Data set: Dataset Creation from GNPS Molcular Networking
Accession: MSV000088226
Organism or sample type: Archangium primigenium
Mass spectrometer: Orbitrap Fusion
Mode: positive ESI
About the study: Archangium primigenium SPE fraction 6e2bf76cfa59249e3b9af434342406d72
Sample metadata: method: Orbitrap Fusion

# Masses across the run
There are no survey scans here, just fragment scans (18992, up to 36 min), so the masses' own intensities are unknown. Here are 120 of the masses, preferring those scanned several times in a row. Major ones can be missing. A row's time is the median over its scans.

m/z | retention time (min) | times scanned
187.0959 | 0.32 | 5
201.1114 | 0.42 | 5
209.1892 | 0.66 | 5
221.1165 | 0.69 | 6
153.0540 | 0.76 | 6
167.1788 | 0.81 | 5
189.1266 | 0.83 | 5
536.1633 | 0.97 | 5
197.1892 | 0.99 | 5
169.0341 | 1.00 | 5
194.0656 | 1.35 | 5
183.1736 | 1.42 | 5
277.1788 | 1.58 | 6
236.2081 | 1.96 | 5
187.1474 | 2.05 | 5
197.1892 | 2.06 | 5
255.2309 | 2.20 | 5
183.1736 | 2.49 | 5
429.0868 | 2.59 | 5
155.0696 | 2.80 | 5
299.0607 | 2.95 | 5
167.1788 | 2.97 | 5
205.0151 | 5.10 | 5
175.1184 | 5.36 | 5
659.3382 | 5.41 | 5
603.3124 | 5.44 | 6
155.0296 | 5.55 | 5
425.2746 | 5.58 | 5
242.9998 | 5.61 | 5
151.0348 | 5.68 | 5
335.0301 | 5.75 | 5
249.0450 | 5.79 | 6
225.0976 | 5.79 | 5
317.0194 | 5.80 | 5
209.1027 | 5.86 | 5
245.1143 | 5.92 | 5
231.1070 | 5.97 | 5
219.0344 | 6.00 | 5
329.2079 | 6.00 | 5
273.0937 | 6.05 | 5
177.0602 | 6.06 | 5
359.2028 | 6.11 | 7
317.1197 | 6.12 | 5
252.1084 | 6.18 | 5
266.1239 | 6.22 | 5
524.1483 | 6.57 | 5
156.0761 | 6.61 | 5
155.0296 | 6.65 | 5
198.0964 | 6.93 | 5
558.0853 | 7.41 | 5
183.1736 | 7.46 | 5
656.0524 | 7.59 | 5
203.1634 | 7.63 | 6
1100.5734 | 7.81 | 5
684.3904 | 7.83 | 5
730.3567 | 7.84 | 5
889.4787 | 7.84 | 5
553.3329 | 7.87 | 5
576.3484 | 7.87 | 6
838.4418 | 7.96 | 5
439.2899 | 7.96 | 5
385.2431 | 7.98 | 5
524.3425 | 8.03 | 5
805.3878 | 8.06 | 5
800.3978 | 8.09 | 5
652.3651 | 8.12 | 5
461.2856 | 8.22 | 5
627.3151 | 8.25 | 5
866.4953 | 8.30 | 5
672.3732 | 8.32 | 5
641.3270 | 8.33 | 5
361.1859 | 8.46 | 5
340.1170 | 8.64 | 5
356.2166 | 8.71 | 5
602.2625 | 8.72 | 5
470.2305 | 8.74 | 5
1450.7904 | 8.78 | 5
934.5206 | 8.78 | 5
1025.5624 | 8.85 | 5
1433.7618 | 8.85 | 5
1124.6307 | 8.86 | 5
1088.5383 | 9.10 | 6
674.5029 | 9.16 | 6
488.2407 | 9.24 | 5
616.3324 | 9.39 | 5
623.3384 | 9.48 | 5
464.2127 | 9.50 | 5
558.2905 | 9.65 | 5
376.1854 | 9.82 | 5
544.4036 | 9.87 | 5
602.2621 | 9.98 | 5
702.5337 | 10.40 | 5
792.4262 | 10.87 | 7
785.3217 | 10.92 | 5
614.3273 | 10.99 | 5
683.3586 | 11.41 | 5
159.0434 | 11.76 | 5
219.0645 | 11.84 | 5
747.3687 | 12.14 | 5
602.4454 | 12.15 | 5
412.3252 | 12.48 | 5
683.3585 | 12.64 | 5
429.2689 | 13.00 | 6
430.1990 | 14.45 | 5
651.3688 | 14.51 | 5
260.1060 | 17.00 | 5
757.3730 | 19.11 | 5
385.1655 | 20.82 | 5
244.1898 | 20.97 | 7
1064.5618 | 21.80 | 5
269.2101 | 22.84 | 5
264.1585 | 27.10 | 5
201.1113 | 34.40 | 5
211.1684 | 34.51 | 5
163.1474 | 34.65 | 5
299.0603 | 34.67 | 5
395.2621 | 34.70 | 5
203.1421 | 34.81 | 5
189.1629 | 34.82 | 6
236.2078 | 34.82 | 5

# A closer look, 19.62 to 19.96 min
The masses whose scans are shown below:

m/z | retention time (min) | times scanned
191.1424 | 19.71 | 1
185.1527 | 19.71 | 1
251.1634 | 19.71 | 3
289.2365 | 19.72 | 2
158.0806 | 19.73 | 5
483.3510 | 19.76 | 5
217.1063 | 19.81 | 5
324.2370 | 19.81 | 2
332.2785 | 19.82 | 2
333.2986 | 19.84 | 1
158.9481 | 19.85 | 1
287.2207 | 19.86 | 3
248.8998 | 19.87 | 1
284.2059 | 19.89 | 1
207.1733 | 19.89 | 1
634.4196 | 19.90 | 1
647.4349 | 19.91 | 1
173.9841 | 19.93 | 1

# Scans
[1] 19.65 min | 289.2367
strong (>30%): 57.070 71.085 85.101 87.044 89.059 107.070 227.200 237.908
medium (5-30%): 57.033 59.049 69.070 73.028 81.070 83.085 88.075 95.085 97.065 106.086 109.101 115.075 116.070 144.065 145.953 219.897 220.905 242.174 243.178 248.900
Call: Likely formula C16H32O4 ([M+H]+, ion C16H33O4+). (p = 1.00). Likely class: Fatty Acyls.
Peak formulas, by exact mass:
- 227.200: C14H27O2+ (C2H6O2 lost)
- 115.075: C6H11O2+ (C10H22O2 lost)
- 109.101: C8H13+
- 107.070: C4H11O3+ (C12H22O lost)
- 97.065: C6H9O+
- 95.085: C7H11+
- 87.044: C4H7O2+
- 85.101: C6H13+
- 83.085: C6H11+
- 81.070: C6H9+
- 73.028: C3H5O2+
- 71.085: C5H11+
- 69.070: C5H9+
- 59.049: C3H7O+
- 57.070: C4H9+
- 57.033: C3H5O+

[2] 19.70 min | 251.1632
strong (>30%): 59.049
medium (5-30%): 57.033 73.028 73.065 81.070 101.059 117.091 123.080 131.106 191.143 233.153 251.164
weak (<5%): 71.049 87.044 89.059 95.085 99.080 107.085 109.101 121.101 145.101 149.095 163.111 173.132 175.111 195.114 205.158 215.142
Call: Ion formula C15H23O3+; adduct and structure open. (p = 1.00).
Peak formulas, by exact mass:
- 251.164: precursor
- 233.153: C15H21O2+ (H2O lost)
- 215.142: C15H19O+ (2 H2O lost)
- 205.158: C14H21O+ (CH2O2 lost)
- 191.143: C13H19O+ (C2H4O2 lost)
- 131.106: C7H15O2+ (C8H8O lost)
- 123.080: C8H11O+ (C7H12O2 lost)
- 117.091: C6H13O2+ (C9H10O lost)
- 109.101: C8H13+ (C7H10O3 lost)
- 101.059: C5H9O2+ (C10H14O lost)
- 95.085: C7H11+ (C8H12O3 lost)
- 81.070: C6H9+ (C9H14O3 lost)
- 73.065: C4H9O+ (C11H14O2 lost)
- 73.028: C3H5O2+ (C12H18O lost)
- 71.049: C4H7O+ (C11H16O2 lost)
- 59.049: C3H7O+ (C12H16O2 lost)
- 57.033: C3H5O+ (C12H18O2 lost)

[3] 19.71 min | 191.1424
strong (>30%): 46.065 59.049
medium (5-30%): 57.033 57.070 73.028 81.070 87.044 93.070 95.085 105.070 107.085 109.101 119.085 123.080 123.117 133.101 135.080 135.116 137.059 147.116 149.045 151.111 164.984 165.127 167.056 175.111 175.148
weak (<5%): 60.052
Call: Ion formula C13H19O+; adduct and structure open. (p = 0.91).
Peak formulas, by exact mass:
- 175.111: C12H15O+ (CH4 lost)
- 165.127: C11H17O+ (C2H2 lost)
- 151.111: C10H15O+ (C3H4 lost)
- 147.116: C11H15+ (C2H4O lost)
- 135.116: C10H15+ (C3H4O lost)
- 135.080: C9H11O+ (C4H8 lost)
- 133.101: C10H13+ (C3H6O lost)
- 123.117: C9H15+ (C4H4O lost)
- 123.080: C8H11O+ (C5H8 lost)
- 119.085: C9H11+ (C4H8O lost)
- 109.101: C8H13+ (C5H6O lost)
- 107.085: C8H11+ (C5H8O lost)
- 105.070: C8H9+ (C5H10O lost)
- 95.085: C7H11+ (C6H8O lost)
- 93.070: C7H9+ (C6H10O lost)
- 81.070: C6H9+ (C7H10O lost)
- 59.049: C3H7O+ (C10H12 lost)
- 57.070: C4H9+ (C9H10O lost)
- 57.033: C3H5O+ (C10H14 lost)

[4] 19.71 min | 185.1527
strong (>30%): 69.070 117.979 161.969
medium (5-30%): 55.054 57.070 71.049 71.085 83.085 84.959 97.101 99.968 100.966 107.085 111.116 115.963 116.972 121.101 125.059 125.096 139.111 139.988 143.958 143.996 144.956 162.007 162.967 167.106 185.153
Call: Likely formula C11H20O2 ([M+H]+, ion C11H21O2+). Much of the strong signal is not assigned to this ion.

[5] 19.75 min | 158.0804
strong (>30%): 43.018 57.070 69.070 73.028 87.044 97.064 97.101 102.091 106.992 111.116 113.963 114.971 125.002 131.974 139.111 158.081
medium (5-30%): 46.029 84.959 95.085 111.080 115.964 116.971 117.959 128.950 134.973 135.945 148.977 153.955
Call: Tentative composition C7H12NO3+. The call may need more than this one scan.

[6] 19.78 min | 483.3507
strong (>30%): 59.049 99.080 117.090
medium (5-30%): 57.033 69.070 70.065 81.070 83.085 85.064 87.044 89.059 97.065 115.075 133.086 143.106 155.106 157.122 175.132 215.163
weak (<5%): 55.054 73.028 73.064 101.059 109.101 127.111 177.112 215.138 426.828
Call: Likely PPG (8), CC(O)COC(C)COC(C)COC(C)COC(C)COC(C)COC(C)COC(C)CO or a close isomer (C24H50O9, [M+H]+). (p = 0.75). Likely class: Organooxygen compounds.
Peak formulas, by exact mass:
- 215.163: C12H23O3+
- 175.132: C9H19O3+
- 157.122: C9H17O2+
- 155.106: C9H15O2+
- 143.106: C8H15O2+
- 133.086: C6H13O3+
- 117.090: C6H13O2+
- 115.075: C6H11O2+
- 101.059: C5H9O2+
- 99.080: C6H11O+
- 97.065: C6H9O+
- 89.059: C4H9O2+
- 87.044: C4H7O2+
- 85.064: C5H9O+
- 83.085: C6H11+
- 81.070: C6H9+
- 73.064: C4H9O+
- 73.028: C3H5O2+
- 69.070: C5H9+
- 59.049: C3H7O+
- 57.033: C3H5O+

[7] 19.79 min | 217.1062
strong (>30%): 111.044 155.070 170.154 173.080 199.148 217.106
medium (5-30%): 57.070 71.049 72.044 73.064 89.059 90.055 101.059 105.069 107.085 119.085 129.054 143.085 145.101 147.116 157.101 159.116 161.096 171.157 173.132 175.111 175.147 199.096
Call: [M+H]+ of C10H16O5; a weak lead is Lactone G (AA-DEG), O=C1CCCCC(=O)OCCOCCO1 or something close to it. (p = 0.53).
Peak formulas, by exact mass:
- 217.106: precursor
- 199.096: C10H15O4+ (H2O lost)
- 173.080: C8H13O4+ (C2H4O lost)
- 155.070: C8H11O3+ (C2H6O2 lost)
- 129.054: C6H9O3+ (C4H8O2 lost)
- 119.085: C9H11+
- 111.044: C6H7O2+ (C4H10O3 lost)
- 107.085: C8H11+ (C2H6O5 lost)
- 105.069: C8H9+
- 101.059: C5H9O2+ (C5H8O3 lost)
- 89.059: C4H9O2+ (C6H8O3 lost)
- 73.064: C4H9O+ (C6H8O4 lost)
- 71.049: C4H7O+ (C6H10O4 lost)
- 57.070: C4H9+ (C6H8O5 lost)
Chance of each structure for C10H16O5 [M+H]+:
- Lactone G (AA-DEG), O=C1CCCCC(=O)OCCOCCO1 0.25
- other 0.75

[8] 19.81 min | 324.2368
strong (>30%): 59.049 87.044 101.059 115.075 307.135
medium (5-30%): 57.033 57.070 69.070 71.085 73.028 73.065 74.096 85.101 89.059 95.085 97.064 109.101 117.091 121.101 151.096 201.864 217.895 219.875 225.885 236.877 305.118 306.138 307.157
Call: Likely formula C15H30O6 ([M+NH4]+, ion C15H34NO6+). (p = 0.91).
Peak formulas, by exact mass:
- 151.096: C6H15O4+ (C9H19NO2 lost)
- 121.101: C9H13+
- 117.091: C6H13O2+
- 115.075: C6H11O2+
- 109.101: C8H13+
- 101.059: C5H9O2+
- 97.064: C6H9O+
- 95.085: C7H11+
- 89.059: C4H9O2+
- 87.044: C4H7O2+
- 85.101: C6H13+
- 73.065: C4H9O+
- 73.028: C3H5O2+
- 71.085: C5H11+
- 69.070: C5H9+
- 59.049: C3H7O+
- 57.070: C4H9+
- 57.033: C3H5O+

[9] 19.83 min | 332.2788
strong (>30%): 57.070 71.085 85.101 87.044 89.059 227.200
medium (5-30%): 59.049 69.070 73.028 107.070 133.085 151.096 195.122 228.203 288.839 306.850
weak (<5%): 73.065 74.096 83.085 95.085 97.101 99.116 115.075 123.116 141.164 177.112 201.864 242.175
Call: Candidate ion formulas, none certain: C18H38NO4+ 0.55. The first would be C18H34O4 as [M+NH4]+. Assuming C18H38NO4+: assigned product ions: 227.200 C14H27O2+, 151.096 C6H15O4+, 107.070 C4H11O3+, 99.116 C7H15+, 87.044 C4H7O2+, 85.101 C6H13+, 73.028 C3H5O2+, 71.085 C5H11+, 69.070 C5H9+, 59.049 C3H7O+, 57.070 C4H9+.

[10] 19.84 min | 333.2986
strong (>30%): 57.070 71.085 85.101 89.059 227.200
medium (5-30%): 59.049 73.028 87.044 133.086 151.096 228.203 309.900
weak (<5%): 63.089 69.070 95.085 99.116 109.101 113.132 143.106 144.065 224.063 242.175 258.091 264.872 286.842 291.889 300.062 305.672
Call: Ion formula C19H41O4+; adduct and structure open. (p = 0.98). Likely class: Organooxygen compounds.
Peak formulas, by exact mass:
- 151.096: C6H15O4+ (C13H26 lost)
- 99.116: C7H15+
- 87.044: C4H7O2+
- 85.101: C6H13+
- 73.028: C3H5O2+
- 71.085: C5H11+
- 69.070: C5H9+
- 59.049: C3H7O+
- 57.070: C4H9+

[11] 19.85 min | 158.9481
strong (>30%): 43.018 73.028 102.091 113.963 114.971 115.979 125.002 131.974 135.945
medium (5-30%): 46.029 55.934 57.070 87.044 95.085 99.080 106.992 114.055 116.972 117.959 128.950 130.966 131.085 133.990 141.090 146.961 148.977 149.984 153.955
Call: Likely iron adduct ion: FeC2H3N2O3+. (p = 0.97)

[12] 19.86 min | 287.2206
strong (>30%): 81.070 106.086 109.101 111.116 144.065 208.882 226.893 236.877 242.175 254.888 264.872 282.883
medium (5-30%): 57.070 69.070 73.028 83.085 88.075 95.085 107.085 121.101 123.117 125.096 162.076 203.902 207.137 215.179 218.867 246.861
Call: Likely formula C16H30O4 ([M+H]+, ion C16H31O4+). Much of the strong signal is not assigned to this ion.

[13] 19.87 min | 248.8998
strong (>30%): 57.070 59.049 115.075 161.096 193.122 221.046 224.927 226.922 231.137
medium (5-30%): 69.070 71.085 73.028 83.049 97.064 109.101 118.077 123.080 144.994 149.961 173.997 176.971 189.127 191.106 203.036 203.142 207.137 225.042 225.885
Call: Not annotated.

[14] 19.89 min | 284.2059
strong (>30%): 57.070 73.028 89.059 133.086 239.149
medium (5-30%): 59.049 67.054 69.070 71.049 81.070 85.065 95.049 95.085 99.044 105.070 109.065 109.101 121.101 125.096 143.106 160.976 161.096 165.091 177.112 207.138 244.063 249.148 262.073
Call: Tentative composition C12H30NO6+. The call may need more than this one scan. (p = 0.55).
Peak formulas, by exact mass:
- 239.149: C10H23O6+ (C2H7N lost)
- 143.106: C8H15O2+
- 133.086: C6H13O3+
- 125.096: C8H13O+
- 121.101: C9H13+
- 109.101: C8H13+
- 109.065: C7H9O+
- 105.070: C8H9+
- 99.044: C5H7O2+
- 95.085: C7H11+
- 95.049: C6H7O+
- 89.059: C4H9O2+
- 85.065: C5H9O+
- 81.070: C6H9+
- 73.028: C3H5O2+
- 71.049: C4H7O+
- 69.070: C5H9+
- 67.054: C5H7+
- 59.049: C3H7O+
- 57.070: C4H9+
Chance of each structure for C12H26O6 [M+NH4]+:
- 3,6,9,12,15-Pentaoxaheptadecan-1-ol, CCOCCOCCOCCOCCOCCO 0.29
- other 0.71

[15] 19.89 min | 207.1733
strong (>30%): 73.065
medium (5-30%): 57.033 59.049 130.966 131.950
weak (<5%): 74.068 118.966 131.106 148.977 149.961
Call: Candidate ion formulas, none certain: C14H23O+ 0.33. Small ions: 73.065 C4H9O+, 59.049 C3H7O+, 57.033 C3H5O+.

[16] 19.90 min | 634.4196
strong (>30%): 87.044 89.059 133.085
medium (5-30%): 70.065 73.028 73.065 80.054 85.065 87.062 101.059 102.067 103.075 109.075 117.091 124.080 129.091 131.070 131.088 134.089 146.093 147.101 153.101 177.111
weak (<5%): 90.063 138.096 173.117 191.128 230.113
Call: Small ions: 147.101 C7H15O3+, 133.085 C6H13O3+, 131.070 C6H11O3+, 129.091 C7H13O2+, 117.091 C6H13O2+, 103.075 C5H11O2+, 101.059 C5H9O2+, 89.059 C4H9O2+, 87.044 C4H7O2+, 85.065 C5H9O+, 73.065 C4H9O+, 73.028 C3H5O2+, 70.065 C4H8N+. Often a marker: 133.085 (polyethylene glycol unit), 89.059 (polyethylene glycol unit); isomers are possible.

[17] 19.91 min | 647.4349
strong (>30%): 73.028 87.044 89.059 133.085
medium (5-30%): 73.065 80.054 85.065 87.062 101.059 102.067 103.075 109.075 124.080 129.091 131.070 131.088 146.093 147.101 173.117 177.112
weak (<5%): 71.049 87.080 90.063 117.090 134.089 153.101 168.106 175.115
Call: Candidate ion formulas, none certain: C34H63O11+ 0.38; C35H59N4O7+ 0.10. Small ions: 173.117 C9H17O3+, 147.101 C7H15O3+, 133.085 C6H13O3+, 131.070 C6H11O3+, 129.091 C7H13O2+, 103.075 C5H11O2+, 101.059 C5H9O2+, 89.059 C4H9O2+, 87.044 C4H7O2+, 85.065 C5H9O+, 73.065 C4H9O+, 73.028 C3H5O2+. Often a marker: 133.085 (polyethylene glycol unit), 89.059 (polyethylene glycol unit); isomers are possible.

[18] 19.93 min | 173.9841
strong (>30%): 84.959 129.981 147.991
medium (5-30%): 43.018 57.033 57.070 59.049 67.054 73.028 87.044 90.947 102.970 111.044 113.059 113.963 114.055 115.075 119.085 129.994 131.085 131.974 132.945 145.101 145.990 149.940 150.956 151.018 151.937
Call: Mass differences fit CO2 to 129.994. Small ions: 43.018 C2H3O+.

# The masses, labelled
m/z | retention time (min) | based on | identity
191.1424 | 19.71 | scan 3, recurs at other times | C13H19O+ (perhaps background, or a peak's tail)
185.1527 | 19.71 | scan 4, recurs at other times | probably C11H20O2 [M+H]+ (the spectrum may be mixed) (perhaps background, or a peak's tail)
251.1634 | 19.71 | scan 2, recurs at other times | C15H23O3+ (perhaps background, or a peak's tail)
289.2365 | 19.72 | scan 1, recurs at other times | probably C16H32O4 [M+H]+ (perhaps background, or a peak's tail)
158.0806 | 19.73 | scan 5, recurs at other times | tentatively C7H12NO3+ (perhaps background, or a peak's tail)
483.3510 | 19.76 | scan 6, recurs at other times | likely PPG (8) or an isomer, C24H50O9 [M+H]+, usually a lab contaminant (perhaps background, or a peak's tail)
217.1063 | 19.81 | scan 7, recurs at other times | tentatively Lactone G (AA-DEG) or an isomer, C10H16O5 [M+H]+, usually a lab contaminant (perhaps background, or a peak's tail)
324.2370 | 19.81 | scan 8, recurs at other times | probably C15H30O6 [M+NH4]+ (perhaps background, or a peak's tail)
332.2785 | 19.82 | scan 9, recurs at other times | unknown (perhaps background, or a peak's tail)
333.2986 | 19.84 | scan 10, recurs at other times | C19H41O4+ (perhaps background, or a peak's tail)
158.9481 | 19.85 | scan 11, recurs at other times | probably an iron adduct ion (perhaps background, or a peak's tail)
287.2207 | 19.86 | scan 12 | probably C16H30O4 [M+H]+ (the spectrum may be mixed)
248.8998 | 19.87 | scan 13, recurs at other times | unknown (perhaps background, or a peak's tail)
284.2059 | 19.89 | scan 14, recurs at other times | tentatively C12H30NO6+ (perhaps background, or a peak's tail)
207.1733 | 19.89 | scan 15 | unknown
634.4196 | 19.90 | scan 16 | unknown
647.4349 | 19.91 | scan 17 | unknown
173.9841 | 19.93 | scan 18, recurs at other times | unknown (perhaps background, or a peak's tail)